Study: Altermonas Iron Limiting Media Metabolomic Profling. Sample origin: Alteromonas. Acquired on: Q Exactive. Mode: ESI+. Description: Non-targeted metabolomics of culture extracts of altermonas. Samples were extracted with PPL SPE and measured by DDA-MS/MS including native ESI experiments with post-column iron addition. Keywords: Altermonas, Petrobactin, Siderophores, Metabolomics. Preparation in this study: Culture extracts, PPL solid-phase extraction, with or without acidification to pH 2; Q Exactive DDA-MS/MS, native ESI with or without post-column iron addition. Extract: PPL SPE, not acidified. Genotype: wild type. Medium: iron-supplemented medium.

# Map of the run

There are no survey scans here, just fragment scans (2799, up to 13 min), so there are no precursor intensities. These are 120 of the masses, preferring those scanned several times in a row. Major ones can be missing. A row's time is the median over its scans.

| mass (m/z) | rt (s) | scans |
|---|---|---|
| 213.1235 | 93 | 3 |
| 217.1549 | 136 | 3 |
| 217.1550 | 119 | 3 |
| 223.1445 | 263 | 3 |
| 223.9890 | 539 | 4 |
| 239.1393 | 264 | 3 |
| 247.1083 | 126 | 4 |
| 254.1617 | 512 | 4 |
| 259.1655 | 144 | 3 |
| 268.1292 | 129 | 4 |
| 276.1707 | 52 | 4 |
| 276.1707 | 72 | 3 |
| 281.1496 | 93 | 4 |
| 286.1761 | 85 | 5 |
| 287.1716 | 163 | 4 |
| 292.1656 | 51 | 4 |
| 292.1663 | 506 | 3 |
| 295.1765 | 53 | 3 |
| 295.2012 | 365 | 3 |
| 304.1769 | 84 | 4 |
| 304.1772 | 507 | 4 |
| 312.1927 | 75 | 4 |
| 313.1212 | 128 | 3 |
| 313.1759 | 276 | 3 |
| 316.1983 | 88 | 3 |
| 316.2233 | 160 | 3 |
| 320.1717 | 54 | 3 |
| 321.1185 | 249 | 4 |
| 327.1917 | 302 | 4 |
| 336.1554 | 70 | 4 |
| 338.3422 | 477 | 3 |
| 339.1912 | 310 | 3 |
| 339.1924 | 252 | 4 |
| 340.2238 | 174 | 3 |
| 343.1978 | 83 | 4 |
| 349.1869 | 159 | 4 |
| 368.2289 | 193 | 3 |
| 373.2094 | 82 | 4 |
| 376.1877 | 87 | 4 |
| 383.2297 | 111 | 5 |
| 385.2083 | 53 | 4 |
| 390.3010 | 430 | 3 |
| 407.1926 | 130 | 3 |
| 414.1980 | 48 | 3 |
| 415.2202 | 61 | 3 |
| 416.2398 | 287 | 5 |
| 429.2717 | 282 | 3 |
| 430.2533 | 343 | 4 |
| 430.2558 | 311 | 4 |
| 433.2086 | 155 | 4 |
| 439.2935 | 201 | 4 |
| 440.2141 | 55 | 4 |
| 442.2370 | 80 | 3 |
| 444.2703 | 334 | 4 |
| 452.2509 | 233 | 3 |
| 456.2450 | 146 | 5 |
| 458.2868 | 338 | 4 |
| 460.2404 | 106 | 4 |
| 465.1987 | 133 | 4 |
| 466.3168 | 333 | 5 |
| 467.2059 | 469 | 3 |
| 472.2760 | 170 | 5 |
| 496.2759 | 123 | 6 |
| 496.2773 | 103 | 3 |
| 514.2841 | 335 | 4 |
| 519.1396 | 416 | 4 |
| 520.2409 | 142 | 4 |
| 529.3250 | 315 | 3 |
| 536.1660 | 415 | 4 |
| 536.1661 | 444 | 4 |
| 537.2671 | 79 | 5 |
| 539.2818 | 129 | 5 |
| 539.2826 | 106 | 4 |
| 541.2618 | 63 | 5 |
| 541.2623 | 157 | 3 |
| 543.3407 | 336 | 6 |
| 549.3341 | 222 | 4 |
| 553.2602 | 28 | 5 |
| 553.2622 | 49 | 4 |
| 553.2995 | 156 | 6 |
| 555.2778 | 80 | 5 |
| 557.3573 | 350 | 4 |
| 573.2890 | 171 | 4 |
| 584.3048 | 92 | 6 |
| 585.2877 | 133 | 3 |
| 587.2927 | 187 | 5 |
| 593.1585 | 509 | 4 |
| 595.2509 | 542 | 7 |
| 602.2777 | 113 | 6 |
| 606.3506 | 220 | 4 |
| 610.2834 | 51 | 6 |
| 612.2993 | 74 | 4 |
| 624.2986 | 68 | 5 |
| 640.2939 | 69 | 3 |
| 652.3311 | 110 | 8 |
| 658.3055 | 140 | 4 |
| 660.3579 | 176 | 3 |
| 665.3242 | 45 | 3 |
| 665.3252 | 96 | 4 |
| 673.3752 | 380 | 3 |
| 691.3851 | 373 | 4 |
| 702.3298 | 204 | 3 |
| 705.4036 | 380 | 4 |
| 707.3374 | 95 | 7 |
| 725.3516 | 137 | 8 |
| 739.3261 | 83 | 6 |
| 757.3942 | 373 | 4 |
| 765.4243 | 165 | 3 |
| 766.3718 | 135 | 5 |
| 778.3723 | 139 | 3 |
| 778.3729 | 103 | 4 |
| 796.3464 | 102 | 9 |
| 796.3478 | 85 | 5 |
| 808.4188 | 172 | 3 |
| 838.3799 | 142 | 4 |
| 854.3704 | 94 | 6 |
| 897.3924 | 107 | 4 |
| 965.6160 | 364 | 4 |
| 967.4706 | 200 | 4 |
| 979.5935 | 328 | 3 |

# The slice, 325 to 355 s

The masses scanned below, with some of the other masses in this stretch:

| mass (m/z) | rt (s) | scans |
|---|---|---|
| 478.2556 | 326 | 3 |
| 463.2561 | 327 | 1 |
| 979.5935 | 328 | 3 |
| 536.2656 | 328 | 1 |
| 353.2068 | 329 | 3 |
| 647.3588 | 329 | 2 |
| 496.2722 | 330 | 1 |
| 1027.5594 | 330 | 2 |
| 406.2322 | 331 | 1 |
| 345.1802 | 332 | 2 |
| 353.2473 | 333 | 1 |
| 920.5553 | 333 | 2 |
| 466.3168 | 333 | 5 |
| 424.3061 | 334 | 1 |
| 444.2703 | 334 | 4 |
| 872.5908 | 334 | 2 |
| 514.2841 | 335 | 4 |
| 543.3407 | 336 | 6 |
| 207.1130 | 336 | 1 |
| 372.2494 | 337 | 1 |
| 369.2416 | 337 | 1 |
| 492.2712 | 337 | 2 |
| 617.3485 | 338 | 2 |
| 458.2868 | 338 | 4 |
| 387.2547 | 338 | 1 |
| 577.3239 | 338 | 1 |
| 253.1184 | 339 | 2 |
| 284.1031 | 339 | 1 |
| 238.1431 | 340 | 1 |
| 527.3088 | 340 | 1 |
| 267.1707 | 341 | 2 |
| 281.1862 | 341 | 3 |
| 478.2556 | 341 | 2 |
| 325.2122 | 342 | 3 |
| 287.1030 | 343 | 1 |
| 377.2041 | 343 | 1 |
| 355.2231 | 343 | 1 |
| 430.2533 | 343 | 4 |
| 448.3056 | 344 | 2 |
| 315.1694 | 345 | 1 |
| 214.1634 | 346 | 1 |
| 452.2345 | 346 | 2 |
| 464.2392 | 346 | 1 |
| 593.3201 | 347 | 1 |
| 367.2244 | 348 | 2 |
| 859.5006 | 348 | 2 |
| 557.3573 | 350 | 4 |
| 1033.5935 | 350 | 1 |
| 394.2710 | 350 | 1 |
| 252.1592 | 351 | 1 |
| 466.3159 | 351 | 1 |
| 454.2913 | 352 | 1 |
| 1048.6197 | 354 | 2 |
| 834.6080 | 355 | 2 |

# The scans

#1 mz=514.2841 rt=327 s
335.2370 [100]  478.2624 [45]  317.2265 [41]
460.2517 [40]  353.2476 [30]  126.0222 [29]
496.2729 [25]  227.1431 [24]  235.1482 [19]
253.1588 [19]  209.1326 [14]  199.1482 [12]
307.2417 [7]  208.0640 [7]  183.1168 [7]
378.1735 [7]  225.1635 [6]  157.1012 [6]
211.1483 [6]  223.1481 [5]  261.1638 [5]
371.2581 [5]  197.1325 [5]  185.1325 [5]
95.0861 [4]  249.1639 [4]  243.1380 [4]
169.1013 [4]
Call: Ion formula C26H44NO7S+; adduct and structure open. Class: Steroids and steroid derivatives.
Assigned peaks:
- m/z 95.0861 C7H11+
- m/z 126.0222 C2H8NO3S+
- m/z 157.1012 C12H13+
- m/z 183.1168 C14H15+
- m/z 185.1325 C14H17+
- m/z 197.1325 C15H17+
- m/z 199.1482 C15H19+
- m/z 208.0640 C7H14NO4S+
- m/z 209.1326 C16H17+
- m/z 211.1483 C16H19+
- m/z 223.1481 C17H19+
- m/z 225.1635 C17H21+
- m/z 227.1431 C16H19O+
- m/z 235.1482 C18H19+
- m/z 243.1380 C16H19O2+
- m/z 249.1639 C19H21+
- m/z 253.1588 C18H21O+
- m/z 261.1638 C20H21+
- m/z 307.2417 C23H31+
- m/z 317.2265 C24H29+
- m/z 335.2370 C24H31O+
- m/z 353.2476 C24H33O2+
- m/z 371.2581 C24H35O3+
- m/z 460.2517 C26H38NO4S+ (3 H2O lost)
- m/z 478.2624 C26H40NO5S+ (2 H2O lost)
- m/z 496.2729 C26H42NO6S+ (H2O lost)

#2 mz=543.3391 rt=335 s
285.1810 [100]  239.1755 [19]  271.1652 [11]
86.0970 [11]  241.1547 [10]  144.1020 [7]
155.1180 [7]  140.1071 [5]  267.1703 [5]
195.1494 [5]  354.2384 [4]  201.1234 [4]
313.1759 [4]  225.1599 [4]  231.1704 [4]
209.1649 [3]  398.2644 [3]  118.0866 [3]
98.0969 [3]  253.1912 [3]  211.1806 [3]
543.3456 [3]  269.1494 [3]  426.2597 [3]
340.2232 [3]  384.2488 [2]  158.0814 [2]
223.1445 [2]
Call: Tentative formulas, best first: C26H47N4O8+ 0.09. Fragments with one fitting formula: 86.0970 C5H12N+.

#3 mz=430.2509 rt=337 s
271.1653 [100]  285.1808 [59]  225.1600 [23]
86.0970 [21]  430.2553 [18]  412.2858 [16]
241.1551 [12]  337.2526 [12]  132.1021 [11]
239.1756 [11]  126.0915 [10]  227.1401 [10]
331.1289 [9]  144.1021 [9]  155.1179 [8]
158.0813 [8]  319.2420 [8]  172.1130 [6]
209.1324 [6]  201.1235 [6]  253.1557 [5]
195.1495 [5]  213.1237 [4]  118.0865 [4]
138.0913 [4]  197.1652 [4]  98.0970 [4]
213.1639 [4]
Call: Fragments with one fitting formula: 172.1130 C12H14N+, 132.1021 C6H14NO2+, 126.0915 C7H12NO+, 86.0970 C5H12N+.

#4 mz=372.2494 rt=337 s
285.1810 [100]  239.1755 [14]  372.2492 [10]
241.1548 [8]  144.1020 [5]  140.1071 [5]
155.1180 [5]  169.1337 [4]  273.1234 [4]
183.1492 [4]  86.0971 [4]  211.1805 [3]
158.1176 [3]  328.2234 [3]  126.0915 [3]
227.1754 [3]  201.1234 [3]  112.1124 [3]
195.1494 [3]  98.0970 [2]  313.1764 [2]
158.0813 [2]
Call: Tentative composition C18H34N3O5+. The call may need more than this one scan.
Assigned peaks:
- m/z 140.1071 C8H14NO+
- m/z 144.1020 C7H14NO2+
- m/z 155.1180 C8H15N2O+
- m/z 169.1337 C9H17N2O+
- m/z 239.1755 C13H23N2O2+
- m/z 241.1548 C12H21N2O3+
- m/z 285.1810 C14H25N2O4+ (C4H9NO lost)
- m/z 372.2492 precursor

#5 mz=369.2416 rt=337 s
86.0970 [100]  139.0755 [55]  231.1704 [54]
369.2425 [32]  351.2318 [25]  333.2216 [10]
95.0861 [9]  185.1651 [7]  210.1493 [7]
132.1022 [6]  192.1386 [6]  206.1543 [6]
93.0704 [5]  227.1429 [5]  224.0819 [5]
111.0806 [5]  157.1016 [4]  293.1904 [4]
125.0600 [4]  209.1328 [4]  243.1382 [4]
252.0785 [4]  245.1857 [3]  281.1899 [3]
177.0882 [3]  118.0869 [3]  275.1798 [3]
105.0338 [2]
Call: Losses from the precursor: H2O to 351.2318. Fragments with one fitting formula: 132.1022 C6H14NO2+, 95.0861 C7H11+, 93.0704 C7H9+, 86.0970 C5H12N+.

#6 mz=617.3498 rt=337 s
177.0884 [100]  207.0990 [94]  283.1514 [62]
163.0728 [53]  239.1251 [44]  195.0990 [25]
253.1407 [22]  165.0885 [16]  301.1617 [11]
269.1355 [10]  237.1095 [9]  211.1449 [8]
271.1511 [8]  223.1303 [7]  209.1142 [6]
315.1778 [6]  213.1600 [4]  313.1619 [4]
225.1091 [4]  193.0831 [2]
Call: Tentative composition C23H45N12O8+.
Assigned peaks:
- m/z 163.0728 C6H7N6+
- m/z 165.0885 C6H9N6+
- m/z 177.0884 C7H9N6+
- m/z 195.0990 C7H11N6O+
- m/z 207.0990 C8H11N6O+
- m/z 211.1449 C11H19N2O2+
- m/z 213.1600 C11H21N2O2+
Possible structures for C23H44N12O8 [M+H]+ (probability):
- COCN(COC)c1nc(NCNc2nc(N(COC)COC)nc(N(COC)COC)n2)nc(N(COC)COC)n1: 21%
- not listed: 79%

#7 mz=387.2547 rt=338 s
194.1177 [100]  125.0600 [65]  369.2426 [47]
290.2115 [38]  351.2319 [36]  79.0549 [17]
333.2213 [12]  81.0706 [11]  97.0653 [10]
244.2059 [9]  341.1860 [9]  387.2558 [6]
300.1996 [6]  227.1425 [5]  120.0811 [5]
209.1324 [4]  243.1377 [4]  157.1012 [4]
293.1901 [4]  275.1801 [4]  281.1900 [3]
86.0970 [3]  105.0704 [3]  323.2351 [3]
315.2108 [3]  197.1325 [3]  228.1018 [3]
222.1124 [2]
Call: Tentative composition C24H35O4+.
Assigned peaks:
- m/z 79.0549 C6H7+
- m/z 81.0706 C6H9+
- m/z 97.0653 C6H9O+
- m/z 125.0600 C7H9O2+
- m/z 157.1012 C12H13+
- m/z 209.1324 C16H17+
- m/z 227.1425 C16H19O+
- m/z 243.1377 C16H19O2+
- m/z 333.2213 C24H29O+ (3 H2O lost)
- m/z 351.2319 C24H31O2+ (2 H2O lost)
- m/z 369.2426 C24H33O3+ (H2O lost)
- m/z 387.2558 precursor

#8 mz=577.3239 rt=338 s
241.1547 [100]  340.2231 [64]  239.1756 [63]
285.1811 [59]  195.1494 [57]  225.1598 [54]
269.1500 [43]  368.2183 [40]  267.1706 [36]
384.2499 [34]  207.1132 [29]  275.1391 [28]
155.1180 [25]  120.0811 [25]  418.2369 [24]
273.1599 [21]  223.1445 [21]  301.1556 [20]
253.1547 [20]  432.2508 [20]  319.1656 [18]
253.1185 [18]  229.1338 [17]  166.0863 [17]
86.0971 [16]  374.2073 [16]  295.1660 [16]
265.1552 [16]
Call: Fragments with one fitting formula: 120.0811 C8H10N+, 86.0971 C5H12N+.

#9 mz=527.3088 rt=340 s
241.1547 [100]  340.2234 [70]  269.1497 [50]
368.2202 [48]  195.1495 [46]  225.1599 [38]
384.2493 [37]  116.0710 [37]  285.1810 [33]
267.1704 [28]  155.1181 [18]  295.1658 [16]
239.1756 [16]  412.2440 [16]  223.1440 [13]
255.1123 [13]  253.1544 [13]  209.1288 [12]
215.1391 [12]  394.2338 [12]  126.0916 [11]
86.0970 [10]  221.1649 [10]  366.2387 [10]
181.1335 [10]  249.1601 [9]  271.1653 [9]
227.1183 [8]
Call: Tentative composition C25H43N4O8+.
Assigned peaks:
- m/z 86.0970 C5H12N+
- m/z 116.0710 C5H10NO2+
- m/z 126.0916 C7H12NO+
- m/z 155.1181 C8H15N2O+
- m/z 181.1335 C10H17N2O+
- m/z 195.1495 C11H19N2O+
- m/z 209.1288 C11H17N2O2+
- m/z 215.1391 C10H19N2O3+
- m/z 221.1649 C13H21N2O+
- m/z 223.1440 C12H19N2O2+
- m/z 225.1599 C12H21N2O2+
- m/z 227.1183 C14H15N2O+
- m/z 239.1756 C13H23N2O2+
- m/z 241.1547 C12H21N2O3+
- m/z 249.1601 C14H21N2O2+
- m/z 253.1544 C13H21N2O3+
- m/z 255.1123 C15H15N2O2+
- m/z 267.1704 C14H23N2O3+
- m/z 269.1497 C13H21N2O4+
- m/z 271.1653 C13H23N2O4+
- m/z 285.1810 C14H25N2O4+
- m/z 295.1658 C15H23N2O4+
- m/z 340.2234 C17H30N3O4+
- m/z 366.2387 C19H32N3O4+
- m/z 384.2493 C19H34N3O5+
- m/z 394.2338 C20H32N3O5+
- m/z 412.2440 C20H34N3O6+

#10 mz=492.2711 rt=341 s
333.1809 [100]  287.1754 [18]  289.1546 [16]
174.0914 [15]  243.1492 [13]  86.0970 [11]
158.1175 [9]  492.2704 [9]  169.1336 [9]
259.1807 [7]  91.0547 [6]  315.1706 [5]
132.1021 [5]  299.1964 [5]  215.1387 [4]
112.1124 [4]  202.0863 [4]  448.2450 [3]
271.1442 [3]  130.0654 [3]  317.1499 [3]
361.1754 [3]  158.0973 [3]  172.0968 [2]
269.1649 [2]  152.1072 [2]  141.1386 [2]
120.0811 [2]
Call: Tentative composition C25H38N3O7+.
Assigned peaks:
- m/z 86.0970 C5H12N+
- m/z 91.0547 C7H7+
- m/z 112.1124 C7H14N+
- m/z 132.1021 C6H14NO2+
- m/z 158.1175 C8H16NO2+
- m/z 169.1336 C9H17N2O+
- m/z 174.0914 C11H12NO+
- m/z 215.1387 C10H19N2O3+
- m/z 243.1492 C15H19N2O+
- m/z 259.1807 C16H23N2O+
- m/z 287.1754 C17H23N2O2+
- m/z 289.1546 C16H21N2O3+
- m/z 299.1964 C15H27N2O4+
- m/z 315.1706 C18H23N2O3+
- m/z 333.1809 C18H25N2O4+
- m/z 492.2704 precursor

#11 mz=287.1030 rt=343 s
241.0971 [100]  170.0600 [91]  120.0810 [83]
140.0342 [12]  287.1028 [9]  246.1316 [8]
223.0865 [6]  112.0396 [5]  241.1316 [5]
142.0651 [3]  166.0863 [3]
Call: Tentatively O=C(NC(Cc1ccccc1)C(=O)O)c1ncccc1O (C15H14N2O4, [M+H]+). Class: Carboxylic acids and derivatives.
Assigned peaks:
- m/z 112.0396 C5H6NO2+
- m/z 120.0810 C8H10N+
- m/z 140.0342 C6H6NO3+
- m/z 170.0600 C11H8NO+
- m/z 223.0865 C14H11N2O+ (CH2O2 + H2O lost)
- m/z 241.0971 C14H13N2O2+ (CH2O2 lost)
- m/z 287.1028 precursor
Possible structures for C15H14N2O4 [M+H]+ (probability):
- O=C(NC(Cc1ccccc1)C(=O)O)c1ncccc1O: 53%
- O=C(NC(Cc1ccccc1)C(=O)O)c1ccc[nH]c1=O: 3%
- not listed: 44%

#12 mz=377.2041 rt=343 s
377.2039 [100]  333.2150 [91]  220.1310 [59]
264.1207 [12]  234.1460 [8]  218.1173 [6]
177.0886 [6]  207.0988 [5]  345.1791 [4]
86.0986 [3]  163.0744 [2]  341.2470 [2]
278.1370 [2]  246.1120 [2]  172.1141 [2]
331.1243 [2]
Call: Tentative composition C18H30N2NaO5+.
Assigned peaks:
- m/z 177.0886 C9H14NaO2+
- m/z 218.1173 C13H16NO2+
- m/z 220.1310 C11H19NNaO2+
- m/z 234.1460 C12H21NNaO2+
- m/z 264.1207 C12H19NNaO4+
- m/z 333.2150 C17H30N2NaO3+ (CO2 lost)
- m/z 345.1791 C17H26N2NaO4+ (CH4O lost)
- m/z 377.2039 precursor

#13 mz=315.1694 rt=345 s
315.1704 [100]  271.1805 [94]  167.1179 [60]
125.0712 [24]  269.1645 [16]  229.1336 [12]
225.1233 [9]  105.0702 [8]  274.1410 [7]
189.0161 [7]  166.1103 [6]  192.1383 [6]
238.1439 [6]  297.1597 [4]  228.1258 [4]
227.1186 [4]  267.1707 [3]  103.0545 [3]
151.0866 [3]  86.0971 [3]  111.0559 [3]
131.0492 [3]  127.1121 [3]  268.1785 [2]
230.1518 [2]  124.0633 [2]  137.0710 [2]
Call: Ion C18H23N2O3+, likely [M+H]+ of C18H22N2O3; structure open.
Assigned peaks:
- m/z 105.0702 C8H9+
- m/z 125.0712 C6H9N2O+
- m/z 167.1179 C9H15N2O+
- m/z 192.1383 C12H18NO+
- m/z 225.1233 C11H17N2O3+ (C7H6 lost)
- m/z 229.1336 C14H17N2O+ (C4H6O2 lost)
- m/z 238.1439 C13H20NO3+ (C5H3N lost)
- m/z 269.1645 C17H21N2O+ (CH2O2 lost)
- m/z 271.1805 C17H23N2O+ (CO2 lost)
- m/z 297.1597 C18H21N2O2+ (H2O lost)
- m/z 315.1704 precursor

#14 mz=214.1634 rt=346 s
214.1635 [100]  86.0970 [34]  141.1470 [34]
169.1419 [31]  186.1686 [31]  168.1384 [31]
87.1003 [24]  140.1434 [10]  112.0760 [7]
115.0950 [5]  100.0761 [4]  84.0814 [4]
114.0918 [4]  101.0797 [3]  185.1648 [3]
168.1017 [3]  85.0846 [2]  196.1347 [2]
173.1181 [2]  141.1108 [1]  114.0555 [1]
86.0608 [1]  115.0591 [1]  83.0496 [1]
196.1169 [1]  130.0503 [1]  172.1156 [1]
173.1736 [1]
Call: Losses from the precursor: CO to 186.1686, CH3NO to 169.1419. Fragments with one fitting formula: 140.1434 C9H18N+, 86.0970 C5H12N+, 84.0814 C5H10N+.

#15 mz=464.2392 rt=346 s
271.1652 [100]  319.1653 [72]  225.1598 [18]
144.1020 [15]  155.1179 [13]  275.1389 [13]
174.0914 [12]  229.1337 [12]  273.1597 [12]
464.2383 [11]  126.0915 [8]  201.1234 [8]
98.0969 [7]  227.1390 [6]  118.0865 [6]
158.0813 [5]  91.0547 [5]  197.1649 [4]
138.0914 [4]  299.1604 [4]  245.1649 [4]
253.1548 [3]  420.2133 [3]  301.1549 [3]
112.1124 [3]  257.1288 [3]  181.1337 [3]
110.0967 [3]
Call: Ion C23H34N3O7+, likely [M+H]+ of C23H33N3O7; structure open.
Assigned peaks:
- m/z 91.0547 C7H7+
- m/z 98.0969 C6H12N+
- m/z 118.0865 C5H12NO2+
- m/z 126.0915 C7H12NO+
- m/z 144.1020 C7H14NO2+
- m/z 155.1179 C8H15N2O+
- m/z 158.0813 C7H12NO3+
- m/z 174.0914 C11H12NO+
- m/z 197.1649 C11H21N2O+
- m/z 201.1234 C9H17N2O3+
- m/z 225.1598 C12H21N2O2+
- m/z 227.1390 C11H19N2O3+
- m/z 229.1337 C14H17N2O+
- m/z 271.1652 C13H23N2O4+
- m/z 273.1597 C16H21N2O2+
- m/z 275.1389 C15H19N2O3+
- m/z 319.1653 C17H23N2O4+
- m/z 464.2383 precursor

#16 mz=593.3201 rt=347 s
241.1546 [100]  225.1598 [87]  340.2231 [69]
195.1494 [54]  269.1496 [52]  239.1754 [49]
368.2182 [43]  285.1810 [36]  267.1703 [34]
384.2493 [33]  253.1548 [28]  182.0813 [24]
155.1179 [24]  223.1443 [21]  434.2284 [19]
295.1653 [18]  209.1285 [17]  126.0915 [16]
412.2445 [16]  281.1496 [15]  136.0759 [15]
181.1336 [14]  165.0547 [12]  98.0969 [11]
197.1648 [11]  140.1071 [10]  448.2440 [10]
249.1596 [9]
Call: Fragments with one fitting formula: 98.0969 C6H12N+.

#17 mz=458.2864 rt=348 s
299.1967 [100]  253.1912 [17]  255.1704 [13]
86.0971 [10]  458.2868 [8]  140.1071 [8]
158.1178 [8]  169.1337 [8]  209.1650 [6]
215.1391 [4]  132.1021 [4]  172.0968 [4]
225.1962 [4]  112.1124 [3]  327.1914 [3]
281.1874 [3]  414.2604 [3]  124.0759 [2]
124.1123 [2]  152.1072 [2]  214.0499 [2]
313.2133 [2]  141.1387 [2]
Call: Ion C22H40N3O7+, likely [M+H]+ of C22H39N3O7; structure open.
Assigned peaks:
- m/z 86.0971 C5H12N+
- m/z 140.1071 C8H14NO+
- m/z 158.1178 C8H16NO2+
- m/z 169.1337 C9H17N2O+
- m/z 209.1650 C12H21N2O+
- m/z 215.1391 C10H19N2O3+
- m/z 253.1912 C14H25N2O2+
- m/z 255.1704 C13H23N2O3+
- m/z 299.1967 C15H27N2O4+
- m/z 458.2868 precursor

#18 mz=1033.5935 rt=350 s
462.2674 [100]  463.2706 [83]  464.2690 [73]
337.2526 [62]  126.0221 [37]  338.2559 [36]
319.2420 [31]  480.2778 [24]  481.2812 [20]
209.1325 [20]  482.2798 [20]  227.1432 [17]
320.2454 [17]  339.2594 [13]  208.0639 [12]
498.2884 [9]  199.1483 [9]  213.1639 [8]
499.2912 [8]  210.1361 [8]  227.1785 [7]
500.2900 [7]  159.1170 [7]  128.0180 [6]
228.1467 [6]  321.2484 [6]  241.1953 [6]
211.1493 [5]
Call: Ion formula C52H91N2O14S2+; adduct and structure open. The selected precursor is its M+2 isotope peak.

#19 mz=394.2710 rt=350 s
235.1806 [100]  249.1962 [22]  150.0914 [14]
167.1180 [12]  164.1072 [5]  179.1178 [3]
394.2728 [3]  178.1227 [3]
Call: Tentative composition C21H36N3O4+.
Assigned peaks:
- m/z 150.0914 C9H12NO+
- m/z 164.1072 C10H14NO+
- m/z 167.1180 C9H15N2O+
- m/z 235.1806 C14H23N2O+
- m/z 249.1962 C15H25N2O+
- m/z 394.2728 precursor
Possible structures for C21H35N3O4 [M+H]+ (probability):
- CC(C)CCCCc1nc(CCCC(=O)NC(CC(C)C)C(=O)O)cc(=O)[nH]1 (in silico): 12%
- not listed: 88%

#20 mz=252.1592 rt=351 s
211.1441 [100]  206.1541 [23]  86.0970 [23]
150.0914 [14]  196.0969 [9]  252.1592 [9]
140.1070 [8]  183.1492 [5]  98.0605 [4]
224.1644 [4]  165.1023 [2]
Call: Tentative composition C14H22NO3+. Another ion of the same compound would help confirm this. Some main peaks are unassigned, so the spectrum may be mixed.

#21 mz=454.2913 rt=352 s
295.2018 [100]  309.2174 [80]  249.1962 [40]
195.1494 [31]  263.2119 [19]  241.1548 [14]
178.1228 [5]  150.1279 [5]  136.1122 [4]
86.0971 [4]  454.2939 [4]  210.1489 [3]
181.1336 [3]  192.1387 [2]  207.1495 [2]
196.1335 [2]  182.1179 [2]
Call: Ion C23H40N3O6+, likely [M+H]+ of C23H39N3O6; structure open. Class: Carboxylic acids and derivatives.
Assigned peaks:
- m/z 86.0971 C5H12N+
- m/z 136.1122 C9H14N+
- m/z 150.1279 C10H16N+
- m/z 178.1228 C11H16NO+
- m/z 195.1494 C11H19N2O+
- m/z 241.1548 C12H21N2O3+
- m/z 249.1962 C15H25N2O+
- m/z 263.2119 C16H27N2O+
- m/z 295.2018 C16H27N2O3+
- m/z 309.2174 C17H29N2O3+
- m/z 454.2939 precursor

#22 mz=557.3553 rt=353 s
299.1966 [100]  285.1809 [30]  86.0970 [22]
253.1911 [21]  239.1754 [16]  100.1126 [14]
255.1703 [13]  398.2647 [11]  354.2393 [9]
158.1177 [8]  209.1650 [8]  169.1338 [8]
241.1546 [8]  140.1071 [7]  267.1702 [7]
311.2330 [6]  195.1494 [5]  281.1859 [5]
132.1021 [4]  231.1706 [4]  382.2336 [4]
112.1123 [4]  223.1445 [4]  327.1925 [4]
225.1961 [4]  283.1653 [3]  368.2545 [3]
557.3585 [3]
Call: Tentative formulas, best first: C27H49N4O8+ 0.10. Fragments with one fitting formula: 100.1126 C6H14N+, 86.0970 C5H12N+.

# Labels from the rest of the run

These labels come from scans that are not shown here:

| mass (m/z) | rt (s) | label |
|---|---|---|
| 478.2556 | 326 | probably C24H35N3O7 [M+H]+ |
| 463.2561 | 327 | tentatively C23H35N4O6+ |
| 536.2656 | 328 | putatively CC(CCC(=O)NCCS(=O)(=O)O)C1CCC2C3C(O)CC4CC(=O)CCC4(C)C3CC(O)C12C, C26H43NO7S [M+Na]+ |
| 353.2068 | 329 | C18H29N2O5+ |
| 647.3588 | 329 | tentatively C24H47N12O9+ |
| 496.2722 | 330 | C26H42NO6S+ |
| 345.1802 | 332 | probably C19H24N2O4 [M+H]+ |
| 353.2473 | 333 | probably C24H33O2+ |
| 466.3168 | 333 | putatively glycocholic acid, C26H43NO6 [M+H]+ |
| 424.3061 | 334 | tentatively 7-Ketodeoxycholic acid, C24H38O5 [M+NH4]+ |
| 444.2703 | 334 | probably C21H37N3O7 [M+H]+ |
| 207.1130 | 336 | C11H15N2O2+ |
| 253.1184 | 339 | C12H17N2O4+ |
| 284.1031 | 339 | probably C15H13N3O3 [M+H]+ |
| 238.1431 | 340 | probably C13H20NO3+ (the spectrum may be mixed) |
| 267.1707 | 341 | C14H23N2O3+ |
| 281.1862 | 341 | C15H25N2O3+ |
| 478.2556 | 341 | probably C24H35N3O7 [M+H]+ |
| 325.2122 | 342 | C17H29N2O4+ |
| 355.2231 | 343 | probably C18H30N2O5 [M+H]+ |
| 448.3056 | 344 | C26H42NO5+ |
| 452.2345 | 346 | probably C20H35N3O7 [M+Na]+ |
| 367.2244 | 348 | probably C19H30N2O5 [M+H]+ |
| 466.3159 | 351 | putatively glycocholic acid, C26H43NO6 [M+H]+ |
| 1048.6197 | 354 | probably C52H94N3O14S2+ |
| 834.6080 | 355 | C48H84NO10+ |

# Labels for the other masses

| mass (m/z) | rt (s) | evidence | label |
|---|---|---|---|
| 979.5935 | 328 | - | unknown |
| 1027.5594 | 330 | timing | probably [2M+H]+ of the molecule that gives 536.2656 (C26H43NO7S) |
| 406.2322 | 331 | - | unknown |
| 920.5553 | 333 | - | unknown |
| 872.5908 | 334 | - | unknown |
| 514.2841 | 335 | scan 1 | C26H44NO7S+ |
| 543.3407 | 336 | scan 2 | unknown |
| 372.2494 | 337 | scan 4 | tentatively C18H34N3O5+ |
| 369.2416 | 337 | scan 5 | unknown |
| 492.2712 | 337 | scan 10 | tentatively C25H38N3O7+ |
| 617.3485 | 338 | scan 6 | tentatively C23H45N12O8+ |
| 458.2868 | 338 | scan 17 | probably C22H39N3O7 [M+H]+ |
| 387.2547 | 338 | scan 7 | tentatively C24H35O4+ |
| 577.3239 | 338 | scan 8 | unknown |
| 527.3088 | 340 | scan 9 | tentatively C25H43N4O8+ |
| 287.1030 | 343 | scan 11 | tentatively O=C(NC(Cc1ccccc1)C(=O)O)c1ncccc1O, C15H14N2O4 [M+H]+ |
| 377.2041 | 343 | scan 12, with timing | probably [M+Na]+ of the molecule that gives 355.2231 (C18H30N2O5) |
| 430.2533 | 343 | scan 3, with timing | probably [M+H]+ of the molecule that gives 452.2345 (C20H35N3O7) |
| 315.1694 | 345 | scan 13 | probably C18H22N2O3 [M+H]+ |
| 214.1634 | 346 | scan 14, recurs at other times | unknown (perhaps background, or a peak's tail) |
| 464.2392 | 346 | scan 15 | probably C23H33N3O7 [M+H]+ |
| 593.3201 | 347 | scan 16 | unknown |
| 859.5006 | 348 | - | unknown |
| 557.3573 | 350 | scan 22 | unknown |
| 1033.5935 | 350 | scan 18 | perhaps an isotope peak of C52H91N2O14S2+ |
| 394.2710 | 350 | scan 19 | tentatively C21H36N3O4+ |
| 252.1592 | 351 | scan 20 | tentatively C14H22NO3+ (the spectrum may be mixed) |
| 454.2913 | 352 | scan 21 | probably C23H39N3O6 [M+H]+ |

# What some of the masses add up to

- At 328 s, 2 masses probably come from one molecule, putatively CC(CCC(=O)NCCS(=O)(=O)O)C1CCC2C3C(O)CC4CC(=O)CCC4(C)C3CC(O)C12C (C26H43NO7S): 536.2656 [M+Na]+ and 1027.5594 [2M+H]+.
- At 343 s, 2 masses probably come from one molecule, C18H30N2O5: 355.2231 [M+H]+ and 377.2041 [M+Na]+.
- At 346 s, 2 masses probably come from one molecule, C20H35N3O7: 452.2345 [M+Na]+ and 430.2533 [M+H]+.